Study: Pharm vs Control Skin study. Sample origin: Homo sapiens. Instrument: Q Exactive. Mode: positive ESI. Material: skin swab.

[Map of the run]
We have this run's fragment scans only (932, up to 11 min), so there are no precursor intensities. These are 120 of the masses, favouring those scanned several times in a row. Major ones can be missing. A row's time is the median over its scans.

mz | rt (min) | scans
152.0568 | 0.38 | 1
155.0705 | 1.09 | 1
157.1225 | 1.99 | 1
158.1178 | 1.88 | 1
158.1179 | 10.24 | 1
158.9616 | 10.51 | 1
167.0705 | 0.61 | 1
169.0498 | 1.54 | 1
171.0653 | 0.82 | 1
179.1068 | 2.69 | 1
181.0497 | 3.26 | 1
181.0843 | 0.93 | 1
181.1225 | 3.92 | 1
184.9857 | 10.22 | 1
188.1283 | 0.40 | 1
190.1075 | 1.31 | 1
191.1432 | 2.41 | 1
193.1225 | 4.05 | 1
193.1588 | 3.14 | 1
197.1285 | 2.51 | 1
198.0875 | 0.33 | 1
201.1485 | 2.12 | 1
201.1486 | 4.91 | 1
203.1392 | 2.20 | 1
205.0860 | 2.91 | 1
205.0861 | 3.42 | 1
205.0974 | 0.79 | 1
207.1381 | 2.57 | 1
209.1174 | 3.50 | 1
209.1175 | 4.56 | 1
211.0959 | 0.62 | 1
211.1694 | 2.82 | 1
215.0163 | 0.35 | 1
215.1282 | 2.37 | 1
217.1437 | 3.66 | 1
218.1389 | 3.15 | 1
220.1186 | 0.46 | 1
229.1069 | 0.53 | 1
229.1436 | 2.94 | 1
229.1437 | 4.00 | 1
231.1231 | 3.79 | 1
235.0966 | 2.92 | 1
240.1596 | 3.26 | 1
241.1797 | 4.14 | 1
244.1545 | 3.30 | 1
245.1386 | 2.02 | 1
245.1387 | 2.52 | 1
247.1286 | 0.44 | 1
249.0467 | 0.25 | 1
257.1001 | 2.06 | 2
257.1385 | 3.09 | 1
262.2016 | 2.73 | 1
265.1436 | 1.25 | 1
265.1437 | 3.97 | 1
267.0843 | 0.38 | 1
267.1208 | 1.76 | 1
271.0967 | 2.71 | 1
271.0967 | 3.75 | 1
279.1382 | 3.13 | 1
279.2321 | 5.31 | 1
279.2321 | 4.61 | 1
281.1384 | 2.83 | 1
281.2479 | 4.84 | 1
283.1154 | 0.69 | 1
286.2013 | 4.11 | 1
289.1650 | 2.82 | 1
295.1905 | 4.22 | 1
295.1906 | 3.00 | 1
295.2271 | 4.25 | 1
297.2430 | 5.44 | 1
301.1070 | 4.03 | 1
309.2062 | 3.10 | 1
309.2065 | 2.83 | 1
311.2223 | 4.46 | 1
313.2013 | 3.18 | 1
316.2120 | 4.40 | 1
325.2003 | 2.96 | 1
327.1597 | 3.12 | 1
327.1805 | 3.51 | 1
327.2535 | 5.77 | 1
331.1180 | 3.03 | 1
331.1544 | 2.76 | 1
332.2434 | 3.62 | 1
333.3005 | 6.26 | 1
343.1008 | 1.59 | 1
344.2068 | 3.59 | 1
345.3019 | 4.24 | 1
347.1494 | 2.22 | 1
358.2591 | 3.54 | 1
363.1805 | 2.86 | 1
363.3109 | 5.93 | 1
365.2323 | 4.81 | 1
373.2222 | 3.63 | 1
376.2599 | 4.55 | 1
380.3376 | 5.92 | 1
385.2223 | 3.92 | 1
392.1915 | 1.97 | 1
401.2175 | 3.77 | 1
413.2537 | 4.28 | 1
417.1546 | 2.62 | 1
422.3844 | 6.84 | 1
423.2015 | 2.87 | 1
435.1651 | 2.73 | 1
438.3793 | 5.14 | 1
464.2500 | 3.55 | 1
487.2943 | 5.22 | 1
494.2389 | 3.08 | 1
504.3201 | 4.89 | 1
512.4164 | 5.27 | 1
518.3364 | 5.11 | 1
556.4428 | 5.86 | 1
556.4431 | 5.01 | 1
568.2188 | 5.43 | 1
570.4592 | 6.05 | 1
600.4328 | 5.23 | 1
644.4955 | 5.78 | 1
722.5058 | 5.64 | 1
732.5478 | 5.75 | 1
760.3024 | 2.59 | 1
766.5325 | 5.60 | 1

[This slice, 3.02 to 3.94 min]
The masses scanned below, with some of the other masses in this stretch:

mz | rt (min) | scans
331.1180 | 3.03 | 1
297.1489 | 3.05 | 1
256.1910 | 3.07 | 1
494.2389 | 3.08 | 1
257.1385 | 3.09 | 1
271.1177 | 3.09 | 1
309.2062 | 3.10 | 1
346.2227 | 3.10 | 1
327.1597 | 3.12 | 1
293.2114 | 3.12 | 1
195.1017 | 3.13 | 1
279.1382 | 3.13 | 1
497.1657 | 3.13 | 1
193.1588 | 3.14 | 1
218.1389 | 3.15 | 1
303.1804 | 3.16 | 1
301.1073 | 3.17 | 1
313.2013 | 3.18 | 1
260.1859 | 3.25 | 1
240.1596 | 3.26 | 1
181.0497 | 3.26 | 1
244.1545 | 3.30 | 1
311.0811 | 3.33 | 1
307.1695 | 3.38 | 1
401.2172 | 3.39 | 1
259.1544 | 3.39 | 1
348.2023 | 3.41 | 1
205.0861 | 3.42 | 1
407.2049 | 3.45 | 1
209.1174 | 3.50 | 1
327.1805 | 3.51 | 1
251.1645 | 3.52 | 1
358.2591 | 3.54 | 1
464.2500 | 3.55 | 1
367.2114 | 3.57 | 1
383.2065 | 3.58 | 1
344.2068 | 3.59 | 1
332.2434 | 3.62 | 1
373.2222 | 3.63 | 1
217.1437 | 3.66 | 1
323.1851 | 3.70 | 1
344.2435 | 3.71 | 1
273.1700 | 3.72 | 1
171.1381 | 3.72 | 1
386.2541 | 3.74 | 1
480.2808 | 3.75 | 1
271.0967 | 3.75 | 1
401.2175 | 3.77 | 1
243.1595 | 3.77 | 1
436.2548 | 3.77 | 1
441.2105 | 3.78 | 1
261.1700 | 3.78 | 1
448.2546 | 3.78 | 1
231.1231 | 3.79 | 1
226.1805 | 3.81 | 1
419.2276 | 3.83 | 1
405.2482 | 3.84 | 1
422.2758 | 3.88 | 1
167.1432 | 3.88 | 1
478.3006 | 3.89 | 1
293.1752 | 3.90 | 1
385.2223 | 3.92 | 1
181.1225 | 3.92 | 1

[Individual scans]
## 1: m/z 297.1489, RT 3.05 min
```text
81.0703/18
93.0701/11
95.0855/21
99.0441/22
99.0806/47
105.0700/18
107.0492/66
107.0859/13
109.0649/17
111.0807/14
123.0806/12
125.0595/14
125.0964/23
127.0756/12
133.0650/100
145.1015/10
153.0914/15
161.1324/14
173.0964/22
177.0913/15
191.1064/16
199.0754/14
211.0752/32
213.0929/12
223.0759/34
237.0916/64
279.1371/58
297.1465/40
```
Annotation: Composition C19H21O3+; not identified further. Estimated probability 1.00.
Peaks:
- 81.0703 C6H9+
- 93.0701 C7H9+
- 95.0855 C7H11+
- 99.0441 C5H7O2+
- 99.0806 C6H11O+
- 105.0700 C8H9+
- 107.0492 C7H7O+
- 107.0859 C8H11+
- 109.0649 C7H9O+
- 111.0807 C7H11O+
- 123.0806 C8H11O+
- 125.0595 C7H9O2+
- 125.0964 C8H13O+
- 127.0756 C7H11O2+
- 133.0650 C9H9O+
- 145.1015 C11H13+
- 153.0914 C9H13O2+
- 161.1324 C12H17+
- 173.0964 C12H13O+
- 177.0913 C11H13O2+
- 191.1064 C12H15O2+
- 199.0754 C13H11O2+ (C6H10O lost)
- 211.0752 C14H11O2+ (C5H10O lost)
- 223.0759 C15H11O2+ (C4H10O lost)
- 237.0916 C16H13O2+ (C3H8O lost)
- 297.1465 C19H21O3+ precursor

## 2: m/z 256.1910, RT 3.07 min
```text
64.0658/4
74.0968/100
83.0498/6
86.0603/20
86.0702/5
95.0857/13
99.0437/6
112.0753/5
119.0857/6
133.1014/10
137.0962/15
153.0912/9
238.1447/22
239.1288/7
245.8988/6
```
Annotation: Composition C14H26NO3+; not identified further. Estimated probability 0.99.
Candidates for C14H25NO3 [M+H]+, with the chance of each:
- 5-hexanoyl-5-hydroxy-1-(2-methylpropyl)pyrrolidin-2-one, CCCCCC(=O)C1(O)CCC(=O)N1CC(C)C: 0.07
- not listed: 0.93
Peaks:
- 74.0968 C4H12N+
- 83.0498 C5H7O+
- 86.0603 C4H8NO+
- 95.0857 C7H11+
- 99.0437 C5H7O2+
- 112.0753 C6H10NO+
- 119.0857 C9H11+
- 133.1014 C10H13+
- 137.0962 C9H13O+
- 153.0912 C9H13O2+

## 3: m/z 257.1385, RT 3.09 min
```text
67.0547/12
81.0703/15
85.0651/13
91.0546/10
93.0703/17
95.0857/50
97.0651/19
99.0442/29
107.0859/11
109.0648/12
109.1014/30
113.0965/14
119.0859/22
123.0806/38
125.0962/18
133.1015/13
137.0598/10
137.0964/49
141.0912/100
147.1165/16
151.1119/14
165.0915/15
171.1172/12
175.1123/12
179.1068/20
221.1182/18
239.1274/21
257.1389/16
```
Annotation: Composition C13H21O5+; not identified further. Estimated probability 1.00.
Peaks:
- 67.0547 C5H7+
- 81.0703 C6H9+
- 85.0651 C5H9O+
- 91.0546 C7H7+
- 93.0703 C7H9+
- 95.0857 C7H11+
- 97.0651 C6H9O+
- 99.0442 C5H7O2+
- 107.0859 C8H11+
- 109.0648 C7H9O+
- 109.1014 C8H13+
- 113.0965 C7H13O+
- 119.0859 C9H11+
- 123.0806 C8H11O+
- 125.0962 C8H13O+
- 133.1015 C10H13+
- 137.0598 C8H9O2+
- 137.0964 C9H13O+
- 141.0912 C8H13O2+
- 147.1165 C11H15+
- 151.1119 C10H15O+
- 165.0915 C10H13O2+ (C3H8O3 lost)
- 175.1123 C12H15O+
- 179.1068 C11H15O2+ (C2H6O3 lost)
- 221.1182 C13H17O3+ (2 H2O lost)
- 239.1274 C13H19O4+ (H2O lost)
- 257.1389 C13H21O5+ precursor

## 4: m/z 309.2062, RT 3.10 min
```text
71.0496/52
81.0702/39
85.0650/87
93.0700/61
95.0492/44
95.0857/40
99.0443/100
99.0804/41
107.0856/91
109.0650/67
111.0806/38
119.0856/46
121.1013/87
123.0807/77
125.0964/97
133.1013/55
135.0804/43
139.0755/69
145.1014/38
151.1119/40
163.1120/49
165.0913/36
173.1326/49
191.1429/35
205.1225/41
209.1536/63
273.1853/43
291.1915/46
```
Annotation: Composition C18H29O4+; not identified further. Estimated probability 0.99.
Peaks:
- 71.0496 C4H7O+
- 81.0702 C6H9+
- 85.0650 C5H9O+
- 93.0700 C7H9+
- 95.0492 C6H7O+
- 95.0857 C7H11+
- 99.0443 C5H7O2+
- 99.0804 C6H11O+
- 107.0856 C8H11+
- 109.0650 C7H9O+
- 111.0806 C7H11O+
- 119.0856 C9H11+
- 121.1013 C9H13+
- 123.0807 C8H11O+
- 125.0964 C8H13O+
- 133.1013 C10H13+
- 135.0804 C9H11O+
- 139.0755 C8H11O2+
- 145.1014 C11H13+
- 151.1119 C10H15O+
- 163.1120 C11H15O+
- 165.0913 C10H13O2+
- 173.1326 C13H17+
- 191.1429 C13H19O+
- 205.1225 C13H17O2+
- 209.1536 C13H21O2+
- 273.1853 C18H25O2+ (2 H2O lost)

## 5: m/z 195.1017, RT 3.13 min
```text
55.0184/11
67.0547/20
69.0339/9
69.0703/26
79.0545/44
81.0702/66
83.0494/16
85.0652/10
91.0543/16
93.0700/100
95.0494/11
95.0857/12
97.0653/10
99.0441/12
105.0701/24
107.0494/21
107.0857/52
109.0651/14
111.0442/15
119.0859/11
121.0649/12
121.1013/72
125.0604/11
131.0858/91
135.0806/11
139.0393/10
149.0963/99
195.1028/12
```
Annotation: Composition C11H15O3+; not identified further. Estimated probability 1.00.
Peaks:
- 55.0184 C3H3O+
- 67.0547 C5H7+
- 69.0339 C4H5O+
- 69.0703 C5H9+
- 79.0545 C6H7+
- 81.0702 C6H9+
- 83.0494 C5H7O+
- 85.0652 C5H9O+
- 91.0543 C7H7+
- 93.0700 C7H9+
- 95.0494 C6H7O+
- 95.0857 C7H11+
- 97.0653 C6H9O+ (C5H6O2 lost)
- 99.0441 C5H7O2+ (C6H8O lost)
- 105.0701 C8H9+ (C3H6O3 lost)
- 107.0494 C7H7O+ (C4H8O2 lost)
- 107.0857 C8H11+ (C3H4O3 lost)
- 109.0651 C7H9O+ (C4H6O2 lost)
- 111.0442 C6H7O2+ (C5H8O lost)
- 119.0859 C9H11+ (C2H4O3 lost)
- 121.0649 C8H9O+ (C3H6O2 lost)
- 121.1013 C9H13+ (C2H2O3 lost)
- 125.0604 C7H9O2+ (C4H6O lost)
- 131.0858 C10H11+ (CH2O2 + H2O lost)
- 135.0806 C9H11O+ (C2H4O2 lost)
- 139.0393 C7H7O3+ (C4H8 lost)
- 149.0963 C10H13O+ (CH2O2 lost)
- 195.1028 C11H15O3+ precursor

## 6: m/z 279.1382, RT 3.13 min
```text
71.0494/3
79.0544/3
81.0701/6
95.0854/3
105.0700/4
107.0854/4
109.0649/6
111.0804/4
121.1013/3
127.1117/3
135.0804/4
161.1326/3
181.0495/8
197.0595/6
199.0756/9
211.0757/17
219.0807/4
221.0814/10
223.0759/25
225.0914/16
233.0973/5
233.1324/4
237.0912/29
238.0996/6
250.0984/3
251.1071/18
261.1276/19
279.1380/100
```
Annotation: Composition C19H19O2+; not identified further. Estimated probability 1.00.
Peaks:
- 71.0494 C4H7O+
- 79.0544 C6H7+
- 81.0701 C6H9+
- 95.0854 C7H11+
- 105.0700 C8H9+
- 107.0854 C8H11+
- 109.0649 C7H9O+
- 111.0804 C7H11O+
- 121.1013 C9H13+
- 135.0804 C9H11O+
- 197.0595 C13H9O2+ (C6H10 lost)
- 199.0756 C13H11O2+ (C6H8 lost)
- 211.0757 C14H11O2+ (C5H8 lost)
- 219.0807 C16H11O+ (C3H8O lost)
- 223.0759 C15H11O2+ (C4H8 lost)
- 225.0914 C15H13O2+ (C4H6 lost)
- 233.0973 C17H13O+ (C2H6O lost)
- 233.1324 C18H17+ (CH2O2 lost)
- 237.0912 C16H13O2+ (C3H6 lost)
- 238.0996 C16H14O2+•
- 250.0984 C17H14O2+•
- 251.1071 C17H15O2+ (C2H4 lost)
- 261.1276 C19H17O+ (H2O lost)
- 279.1380 C19H19O2+ precursor

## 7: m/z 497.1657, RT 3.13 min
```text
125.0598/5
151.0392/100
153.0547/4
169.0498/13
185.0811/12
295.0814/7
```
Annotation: Composition C23H29O12+; not identified further. Estimated probability 1.00. Class: Tannins.
Peaks:
- 125.0598 C7H9O2+
- 151.0392 C8H7O3+
- 153.0547 C8H9O3+
- 169.0498 C8H9O4+
- 185.0811 C9H13O4+
- 295.0814 C14H15O7+

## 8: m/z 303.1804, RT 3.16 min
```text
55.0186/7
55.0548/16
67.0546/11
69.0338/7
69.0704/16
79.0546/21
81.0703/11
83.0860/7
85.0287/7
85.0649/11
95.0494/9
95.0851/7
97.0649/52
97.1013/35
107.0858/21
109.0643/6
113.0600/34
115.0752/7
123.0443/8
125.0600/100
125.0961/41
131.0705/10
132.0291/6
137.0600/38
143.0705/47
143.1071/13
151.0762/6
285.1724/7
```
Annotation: Composition C15H27O6+; not identified further. Estimated probability 0.99.
Peaks:
- 55.0186 C3H3O+
- 55.0548 C4H7+
- 67.0546 C5H7+
- 69.0338 C4H5O+
- 69.0704 C5H9+
- 79.0546 C6H7+
- 81.0703 C6H9+
- 83.0860 C6H11+
- 85.0287 C4H5O2+
- 85.0649 C5H9O+
- 95.0494 C6H7O+
- 95.0851 C7H11+
- 97.0649 C6H9O+
- 97.1013 C7H13+
- 107.0858 C8H11+
- 109.0643 C7H9O+
- 113.0600 C6H9O2+
- 115.0752 C6H11O2+
- 123.0443 C7H7O2+
- 125.0600 C7H9O2+
- 125.0961 C8H13O+
- 131.0705 C6H11O3+
- 137.0600 C8H9O2+
- 143.0705 C7H11O3+
- 143.1071 C8H15O2+
- 151.0762 C9H11O2+

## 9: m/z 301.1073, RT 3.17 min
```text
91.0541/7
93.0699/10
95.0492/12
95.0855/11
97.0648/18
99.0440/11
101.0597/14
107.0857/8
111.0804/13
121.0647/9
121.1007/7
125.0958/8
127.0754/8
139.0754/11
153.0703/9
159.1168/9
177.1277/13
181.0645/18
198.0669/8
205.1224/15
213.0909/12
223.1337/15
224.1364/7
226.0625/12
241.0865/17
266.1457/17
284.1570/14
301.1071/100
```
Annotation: Composition C17H17O5+; not identified further. Estimated probability 0.95.
Peaks:
- 91.0541 C7H7+
- 93.0699 C7H9+
- 95.0492 C6H7O+
- 95.0855 C7H11+
- 97.0648 C6H9O+
- 99.0440 C5H7O2+
- 101.0597 C5H9O2+
- 107.0857 C8H11+
- 111.0804 C7H11O+
- 121.0647 C8H9O+
- 121.1007 C9H13+
- 127.0754 C7H11O2+
- 139.0754 C8H11O2+
- 153.0703 C12H9+
- 181.0645 C13H9O+
- 198.0669 C13H10O2+•
- 213.0909 C14H13O2+ (C3H4O3 lost)
- 226.0625 C14H10O3+•
- 241.0865 C15H13O3+ (C2H4O2 lost)
- 301.1071 C17H17O5+ precursor

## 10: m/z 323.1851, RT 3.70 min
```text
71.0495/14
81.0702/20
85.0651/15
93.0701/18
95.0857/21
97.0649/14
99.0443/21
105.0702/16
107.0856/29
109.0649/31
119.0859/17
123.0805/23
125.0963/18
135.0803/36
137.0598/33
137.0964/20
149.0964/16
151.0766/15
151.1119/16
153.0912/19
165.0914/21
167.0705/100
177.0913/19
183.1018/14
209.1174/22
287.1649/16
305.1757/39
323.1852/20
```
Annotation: Composition C18H27O5+; not identified further. This scan alone may not settle the call. Estimated probability 0.94.
Peaks:
- 71.0495 C4H7O+
- 81.0702 C6H9+
- 85.0651 C5H9O+
- 93.0701 C7H9+
- 95.0857 C7H11+
- 97.0649 C6H9O+
- 99.0443 C5H7O2+
- 105.0702 C8H9+
- 107.0856 C8H11+
- 109.0649 C7H9O+
- 119.0859 C9H11+
- 123.0805 C8H11O+
- 125.0963 C8H13O+
- 135.0803 C9H11O+
- 137.0598 C8H9O2+
- 137.0964 C9H13O+
- 149.0964 C10H13O+
- 151.1119 C10H15O+
- 153.0912 C9H13O2+
- 165.0914 C10H13O2+
- 167.0705 C9H11O3+
- 177.0913 C11H13O2+
- 183.1018 C10H15O3+
- 209.1174 C12H17O3+
- 287.1649 C18H23O3+ (2 H2O lost)
- 305.1757 C18H25O4+ (H2O lost)
- 323.1852 C18H27O5+ precursor

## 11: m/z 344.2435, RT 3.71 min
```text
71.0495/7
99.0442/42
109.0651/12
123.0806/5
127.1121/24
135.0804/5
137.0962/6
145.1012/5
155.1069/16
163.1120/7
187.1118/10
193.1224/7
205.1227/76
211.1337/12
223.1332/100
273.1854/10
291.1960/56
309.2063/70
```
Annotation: Likely formula C18H30O5 ([M+NH4]+, ion C18H34NO5+). Estimated probability 0.89.
Peaks:
- 71.0495 C4H7O+
- 99.0442 C5H7O2+
- 109.0651 C7H9O+
- 123.0806 C8H11O+
- 127.1121 C8H15O+
- 135.0804 C9H11O+
- 137.0962 C9H13O+
- 145.1012 C11H13+
- 155.1069 C9H15O2+
- 163.1120 C11H15O+
- 187.1118 C13H15O+
- 211.1337 C12H19O3+
- 273.1854 C18H25O2+
- 291.1960 C18H27O3+ (2 H2O + NH3 lost)
- 309.2063 C18H29O4+ (H2O + NH3 lost)

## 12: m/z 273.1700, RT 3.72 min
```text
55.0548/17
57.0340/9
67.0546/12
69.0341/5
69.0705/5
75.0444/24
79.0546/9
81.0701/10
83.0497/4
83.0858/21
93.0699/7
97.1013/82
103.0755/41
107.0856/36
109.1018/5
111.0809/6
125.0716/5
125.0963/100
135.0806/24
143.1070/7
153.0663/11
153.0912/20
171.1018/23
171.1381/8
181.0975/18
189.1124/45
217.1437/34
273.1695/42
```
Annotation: Likely formula C14H24O5 ([M+H]+, ion C14H25O5+). Estimated probability 0.81.
Peaks:
- 55.0548 C4H7+
- 57.0340 C3H5O+
- 67.0546 C5H7+
- 69.0341 C4H5O+
- 69.0705 C5H9+
- 75.0444 C3H7O2+
- 79.0546 C6H7+
- 81.0701 C6H9+
- 83.0497 C5H7O+
- 83.0858 C6H11+
- 93.0699 C7H9+
- 97.1013 C7H13+
- 103.0755 C5H11O2+
- 107.0856 C8H11+
- 109.1018 C8H13+
- 111.0809 C7H11O+
- 125.0963 C8H13O+
- 135.0806 C9H11O+
- 143.1070 C8H15O2+
- 153.0912 C9H13O2+
- 171.1018 C9H15O3+
- 171.1381 C10H19O2+
- 189.1124 C9H17O4+ (C5H8O lost)
- 217.1437 C11H21O4+ (C3H4O lost)
- 273.1695 C14H25O5+ precursor

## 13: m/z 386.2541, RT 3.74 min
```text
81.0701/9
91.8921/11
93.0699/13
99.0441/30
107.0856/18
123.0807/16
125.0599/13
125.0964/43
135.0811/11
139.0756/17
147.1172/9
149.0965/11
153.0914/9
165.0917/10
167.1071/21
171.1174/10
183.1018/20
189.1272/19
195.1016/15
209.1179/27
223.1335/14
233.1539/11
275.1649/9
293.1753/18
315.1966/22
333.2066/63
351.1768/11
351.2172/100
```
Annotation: Tentative composition C20H36NO6+. Estimated probability 0.85.
Peaks:
- 81.0701 C6H9+
- 93.0699 C7H9+
- 99.0441 C5H7O2+
- 107.0856 C8H11+
- 123.0807 C8H11O+
- 125.0599 C7H9O2+
- 125.0964 C8H13O+
- 135.0811 C9H11O+
- 139.0756 C8H11O2+
- 147.1172 C11H15+
- 149.0965 C10H13O+
- 153.0914 C9H13O2+
- 165.0917 C10H13O2+
- 167.1071 C10H15O2+
- 171.1174 C13H15+
- 183.1018 C10H15O3+
- 189.1272 C13H17O+
- 195.1016 C11H15O3+
- 209.1179 C12H17O3+
- 223.1335 C13H19O3+
- 275.1649 C17H23O3+
- 293.1753 C17H25O4+
- 315.1966 C20H27O3+
- 333.2066 C20H29O4+ (2 H2O + NH3 lost)
- 351.2172 C20H31O5+ (H2O + NH3 lost)

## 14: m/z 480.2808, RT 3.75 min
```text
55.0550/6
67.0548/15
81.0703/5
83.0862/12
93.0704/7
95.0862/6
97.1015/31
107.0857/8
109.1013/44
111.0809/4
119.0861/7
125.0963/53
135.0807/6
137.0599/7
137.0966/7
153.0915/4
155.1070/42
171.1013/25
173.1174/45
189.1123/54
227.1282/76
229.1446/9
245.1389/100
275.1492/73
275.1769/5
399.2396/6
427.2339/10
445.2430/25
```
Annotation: Tentative composition C22H42NO10+.
Peaks:
- 55.0550 C4H7+
- 67.0548 C5H7+
- 81.0703 C6H9+
- 83.0862 C6H11+
- 93.0704 C7H9+
- 95.0862 C7H11+
- 97.1015 C7H13+
- 107.0857 C8H11+
- 109.1013 C8H13+
- 111.0809 C7H11O+
- 119.0861 C9H11+
- 125.0963 C8H13O+
- 135.0807 C9H11O+
- 137.0599 C8H9O2+
- 137.0966 C9H13O+
- 153.0915 C9H13O2+
- 155.1070 C9H15O2+
- 171.1013 C9H15O3+
- 173.1174 C9H17O3+
- 189.1123 C9H17O4+
- 227.1282 C12H19O4+
- 229.1446 C12H21O4+
- 245.1389 C12H21O5+
- 275.1492 C13H23O6+
- 399.2396 C21H35O7+
- 427.2339 C22H35O8+ (2 H2O + NH3 lost)
- 445.2430 C22H37O9+ (H2O + NH3 lost)

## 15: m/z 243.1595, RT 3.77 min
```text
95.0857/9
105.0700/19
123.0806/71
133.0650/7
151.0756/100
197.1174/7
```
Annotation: Likely formula C13H22O4 ([M+H]+, ion C13H23O4+). Some main peaks are unassigned, so the spectrum may be mixed.

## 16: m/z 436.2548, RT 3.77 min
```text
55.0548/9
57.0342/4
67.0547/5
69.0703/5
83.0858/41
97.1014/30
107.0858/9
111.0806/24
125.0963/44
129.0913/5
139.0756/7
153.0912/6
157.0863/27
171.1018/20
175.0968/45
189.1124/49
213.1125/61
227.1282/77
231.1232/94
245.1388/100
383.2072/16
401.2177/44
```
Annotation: Tentative composition C20H38NO9+.
Peaks:
- 55.0548 C4H7+
- 57.0342 C3H5O+
- 67.0547 C5H7+
- 69.0703 C5H9+
- 83.0858 C6H11+
- 97.1014 C7H13+
- 107.0858 C8H11+
- 111.0806 C7H11O+
- 125.0963 C8H13O+
- 129.0913 C7H13O2+
- 139.0756 C8H11O2+
- 153.0912 C9H13O2+
- 157.0863 C8H13O3+
- 171.1018 C9H15O3+
- 175.0968 C8H15O4+
- 189.1124 C9H17O4+
- 213.1125 C11H17O4+
- 227.1282 C12H19O4+
- 231.1232 C11H19O5+
- 245.1388 C12H21O5+
- 383.2072 C20H31O7+ (2 H2O + NH3 lost)
- 401.2177 C20H33O8+ (H2O + NH3 lost)

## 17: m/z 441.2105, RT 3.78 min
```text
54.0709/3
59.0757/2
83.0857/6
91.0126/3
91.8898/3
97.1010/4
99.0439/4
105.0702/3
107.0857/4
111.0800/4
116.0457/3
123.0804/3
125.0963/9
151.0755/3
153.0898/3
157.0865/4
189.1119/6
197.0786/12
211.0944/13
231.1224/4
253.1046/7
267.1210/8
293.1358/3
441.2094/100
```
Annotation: Tentative composition C20H34NaO9+.
Peaks:
- 83.0857 C6H11+
- 97.1010 C7H13+
- 99.0439 C5H7O2+
- 105.0702 C8H9+
- 107.0857 C8H11+
- 111.0800 C7H11O+
- 123.0804 C8H11O+
- 125.0963 C8H13O+
- 151.0755 C9H11O2+
- 153.0898 C7H14NaO2+
- 157.0865 C8H13O3+
- 189.1119 C9H17O4+
- 197.0786 C8H14NaO4+
- 211.0944 C9H16NaO4+
- 231.1224 C11H19O5+
- 253.1046 C11H18NaO5+
- 267.1210 C12H20NaO5+
- 293.1358 C14H22NaO5+
- 441.2094 C20H34NaO9+ precursor

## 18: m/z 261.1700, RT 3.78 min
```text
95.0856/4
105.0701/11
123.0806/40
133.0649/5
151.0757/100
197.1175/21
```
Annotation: Likely formula C13H24O5 ([M+H]+, ion C13H25O5+). Some main peaks are unassigned, so the spectrum may be mixed.

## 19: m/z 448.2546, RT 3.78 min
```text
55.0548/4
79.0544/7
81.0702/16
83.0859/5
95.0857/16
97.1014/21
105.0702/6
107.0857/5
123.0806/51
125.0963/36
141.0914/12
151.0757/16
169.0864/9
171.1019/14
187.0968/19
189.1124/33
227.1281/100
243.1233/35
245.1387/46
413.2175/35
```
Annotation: Tentative composition C21H38NO9+.
Peaks:
- 55.0548 C4H7+
- 79.0544 C6H7+
- 81.0702 C6H9+
- 83.0859 C6H11+
- 95.0857 C7H11+
- 97.1014 C7H13+
- 105.0702 C8H9+
- 107.0857 C8H11+
- 123.0806 C8H11O+
- 125.0963 C8H13O+
- 141.0914 C8H13O2+
- 151.0757 C9H11O2+
- 169.0864 C9H13O3+
- 171.1019 C9H15O3+
- 187.0968 C9H15O4+
- 189.1124 C9H17O4+
- 227.1281 C12H19O4+
- 243.1233 C12H19O5+
- 245.1387 C12H21O5+
- 413.2175 C21H33O8+ (H2O + NH3 lost)

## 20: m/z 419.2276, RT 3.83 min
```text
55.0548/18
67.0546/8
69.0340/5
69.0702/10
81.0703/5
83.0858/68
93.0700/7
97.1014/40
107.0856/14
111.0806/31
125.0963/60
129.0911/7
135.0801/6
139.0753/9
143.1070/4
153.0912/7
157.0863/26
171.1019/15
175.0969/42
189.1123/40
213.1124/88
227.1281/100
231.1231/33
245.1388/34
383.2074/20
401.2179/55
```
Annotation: Tentative composition C20H35O9+.
Peaks:
- 55.0548 C4H7+
- 67.0546 C5H7+
- 69.0340 C4H5O+
- 69.0702 C5H9+
- 81.0703 C6H9+
- 83.0858 C6H11+
- 93.0700 C7H9+
- 97.1014 C7H13+
- 107.0856 C8H11+
- 111.0806 C7H11O+
- 125.0963 C8H13O+
- 129.0911 C7H13O2+
- 135.0801 C9H11O+
- 139.0753 C8H11O2+
- 143.1070 C8H15O2+
- 153.0912 C9H13O2+
- 157.0863 C8H13O3+
- 171.1019 C9H15O3+
- 175.0969 C8H15O4+
- 189.1123 C9H17O4+
- 213.1124 C11H17O4+
- 227.1281 C12H19O4+
- 231.1231 C11H19O5+
- 245.1388 C12H21O5+
- 383.2074 C20H31O7+ (2 H2O lost)
- 401.2179 C20H33O8+ (H2O lost)

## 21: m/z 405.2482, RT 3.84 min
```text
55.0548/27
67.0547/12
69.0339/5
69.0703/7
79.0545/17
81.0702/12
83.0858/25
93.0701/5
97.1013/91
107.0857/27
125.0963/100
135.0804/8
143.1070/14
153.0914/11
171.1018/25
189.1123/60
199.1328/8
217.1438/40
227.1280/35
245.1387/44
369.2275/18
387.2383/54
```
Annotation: Tentative composition C20H37O8+.
Peaks:
- 55.0548 C4H7+
- 67.0547 C5H7+
- 69.0339 C4H5O+
- 69.0703 C5H9+
- 79.0545 C6H7+
- 81.0702 C6H9+
- 83.0858 C6H11+
- 93.0701 C7H9+
- 97.1013 C7H13+
- 107.0857 C8H11+
- 125.0963 C8H13O+
- 135.0804 C9H11O+
- 143.1070 C8H15O2+
- 153.0914 C9H13O2+
- 171.1018 C9H15O3+
- 189.1123 C9H17O4+
- 199.1328 C11H19O3+
- 217.1438 C11H21O4+
- 227.1280 C12H19O4+
- 245.1387 C12H21O5+
- 369.2275 C20H33O6+ (2 H2O lost)
- 387.2383 C20H35O7+ (H2O lost)

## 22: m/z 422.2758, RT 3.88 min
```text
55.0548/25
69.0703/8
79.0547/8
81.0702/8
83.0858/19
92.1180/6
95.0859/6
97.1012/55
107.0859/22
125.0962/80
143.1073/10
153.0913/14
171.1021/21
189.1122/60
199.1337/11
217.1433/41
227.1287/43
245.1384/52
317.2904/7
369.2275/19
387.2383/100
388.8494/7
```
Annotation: Tentative composition C20H40NO8+.
Peaks:
- 55.0548 C4H7+
- 69.0703 C5H9+
- 79.0547 C6H7+
- 81.0702 C6H9+
- 83.0858 C6H11+
- 95.0859 C7H11+
- 97.1012 C7H13+
- 107.0859 C8H11+
- 125.0962 C8H13O+
- 143.1073 C8H15O2+
- 153.0913 C9H13O2+
- 171.1021 C9H15O3+
- 189.1122 C9H17O4+
- 199.1337 C11H19O3+
- 217.1433 C11H21O4+
- 227.1287 C12H19O4+
- 245.1384 C12H21O5+
- 369.2275 C20H33O6+ (2 H2O + NH3 lost)
- 387.2383 C20H35O7+ (H2O + NH3 lost)

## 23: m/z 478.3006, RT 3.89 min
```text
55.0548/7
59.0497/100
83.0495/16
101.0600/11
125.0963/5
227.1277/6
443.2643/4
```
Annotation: Tentative composition C23H44NO9+. Estimated probability 0.52.
Peaks:
- 55.0548 C4H7+
- 59.0497 C3H7O+
- 83.0495 C5H7O+
- 101.0600 C5H9O2+
- 125.0963 C8H13O+
- 227.1277 C12H19O4+
- 443.2643 C23H39O8+ (H2O + NH3 lost)

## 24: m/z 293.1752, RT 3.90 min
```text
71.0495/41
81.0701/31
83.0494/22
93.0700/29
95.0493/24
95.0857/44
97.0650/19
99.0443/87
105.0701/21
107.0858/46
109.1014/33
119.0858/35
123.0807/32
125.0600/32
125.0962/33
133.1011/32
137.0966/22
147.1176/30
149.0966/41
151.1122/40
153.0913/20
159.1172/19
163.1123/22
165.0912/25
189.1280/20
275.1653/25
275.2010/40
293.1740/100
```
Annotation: Composition C17H25O4+; not identified further. This scan alone may not settle the call. Estimated probability 0.97.
Peaks:
- 71.0495 C4H7O+
- 81.0701 C6H9+
- 83.0494 C5H7O+
- 93.0700 C7H9+
- 95.0493 C6H7O+
- 95.0857 C7H11+
- 97.0650 C6H9O+
- 99.0443 C5H7O2+
- 105.0701 C8H9+
- 107.0858 C8H11+
- 109.1014 C8H13+
- 119.0858 C9H11+
- 123.0807 C8H11O+
- 125.0600 C7H9O2+
- 125.0962 C8H13O+
- 133.1011 C10H13+
- 137.0966 C9H13O+
- 147.1176 C11H15+
- 149.0966 C10H13O+
- 151.1122 C10H15O+
- 153.0913 C9H13O2+
- 159.1172 C12H15+
- 163.1123 C11H15O+
- 165.0912 C10H13O2+
- 189.1280 C13H17O+
- 275.1653 C17H23O3+ (H2O lost)
- 293.1740 C17H25O4+ precursor

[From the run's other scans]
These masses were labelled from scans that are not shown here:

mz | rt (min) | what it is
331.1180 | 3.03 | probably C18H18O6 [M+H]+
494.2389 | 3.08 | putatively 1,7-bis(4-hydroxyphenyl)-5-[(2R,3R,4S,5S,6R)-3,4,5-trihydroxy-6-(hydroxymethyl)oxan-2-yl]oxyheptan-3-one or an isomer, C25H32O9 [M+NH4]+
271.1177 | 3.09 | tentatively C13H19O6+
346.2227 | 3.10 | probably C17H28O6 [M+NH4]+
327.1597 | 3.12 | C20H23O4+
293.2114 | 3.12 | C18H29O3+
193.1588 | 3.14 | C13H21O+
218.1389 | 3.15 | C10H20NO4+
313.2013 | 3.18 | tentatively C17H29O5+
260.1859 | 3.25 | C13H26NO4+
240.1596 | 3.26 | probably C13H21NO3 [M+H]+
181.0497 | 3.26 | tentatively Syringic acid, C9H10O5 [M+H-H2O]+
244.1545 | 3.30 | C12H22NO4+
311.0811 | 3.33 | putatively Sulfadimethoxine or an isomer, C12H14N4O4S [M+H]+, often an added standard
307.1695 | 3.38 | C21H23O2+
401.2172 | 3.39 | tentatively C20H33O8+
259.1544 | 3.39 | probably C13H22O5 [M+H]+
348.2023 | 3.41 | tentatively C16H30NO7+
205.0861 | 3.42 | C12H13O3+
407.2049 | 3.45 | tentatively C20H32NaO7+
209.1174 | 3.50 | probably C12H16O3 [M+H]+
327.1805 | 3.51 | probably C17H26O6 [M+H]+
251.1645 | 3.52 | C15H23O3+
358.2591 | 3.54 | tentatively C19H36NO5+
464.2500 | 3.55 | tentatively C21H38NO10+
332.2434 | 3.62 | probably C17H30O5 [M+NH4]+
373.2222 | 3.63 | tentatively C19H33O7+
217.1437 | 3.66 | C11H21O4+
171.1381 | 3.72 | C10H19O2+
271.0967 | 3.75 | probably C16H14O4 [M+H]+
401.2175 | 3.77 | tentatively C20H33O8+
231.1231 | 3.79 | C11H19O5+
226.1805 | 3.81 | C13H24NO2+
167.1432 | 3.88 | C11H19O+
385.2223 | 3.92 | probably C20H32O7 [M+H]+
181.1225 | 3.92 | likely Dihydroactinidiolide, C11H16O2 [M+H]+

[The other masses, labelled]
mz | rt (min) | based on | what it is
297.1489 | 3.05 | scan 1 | C19H21O3+
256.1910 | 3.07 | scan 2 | C14H26NO3+
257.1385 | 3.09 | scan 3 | C13H21O5+
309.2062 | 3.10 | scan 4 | C18H29O4+
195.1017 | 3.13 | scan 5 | C11H15O3+
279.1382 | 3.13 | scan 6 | C19H19O2+
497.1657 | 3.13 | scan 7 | C23H29O12+
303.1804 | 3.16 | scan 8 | C15H27O6+
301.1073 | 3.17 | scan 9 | C17H17O5+
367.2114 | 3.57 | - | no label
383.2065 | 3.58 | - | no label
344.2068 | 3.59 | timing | probably [M+NH4]+ of the molecule that gives 327.1805 (C17H26O6)
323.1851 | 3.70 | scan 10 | probably C18H27O5+
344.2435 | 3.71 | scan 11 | probably C18H30O5 [M+NH4]+
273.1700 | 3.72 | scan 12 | probably C14H24O5 [M+H]+
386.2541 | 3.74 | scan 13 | tentatively C20H36NO6+
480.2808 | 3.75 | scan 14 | tentatively C22H42NO10+
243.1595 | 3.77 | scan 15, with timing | probably [M+H-H2O]+ of the molecule that gives 261.1700 (C13H24O5)
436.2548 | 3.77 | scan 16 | tentatively C20H38NO9+
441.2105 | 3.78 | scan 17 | tentatively C20H34NaO9+
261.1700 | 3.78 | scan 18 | probably C13H24O5 [M+H]+ (the spectrum may be mixed)
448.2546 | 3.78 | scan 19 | tentatively C21H38NO9+
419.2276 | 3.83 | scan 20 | tentatively C20H35O9+
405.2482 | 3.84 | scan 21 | tentatively C20H37O8+
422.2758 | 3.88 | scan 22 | tentatively C20H40NO8+
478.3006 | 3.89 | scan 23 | tentatively C23H44NO9+
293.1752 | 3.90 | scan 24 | probably C17H25O4+

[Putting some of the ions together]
- At 3.51 min, 2 masses probably come from one molecule, C17H26O6: 327.1805 [M+H]+ and 344.2068 [M+NH4]+.
- At 3.78 min, 2 masses probably come from one molecule, C13H24O5: 261.1700 [M+H]+ and 243.1595 [M+H-H2O]+.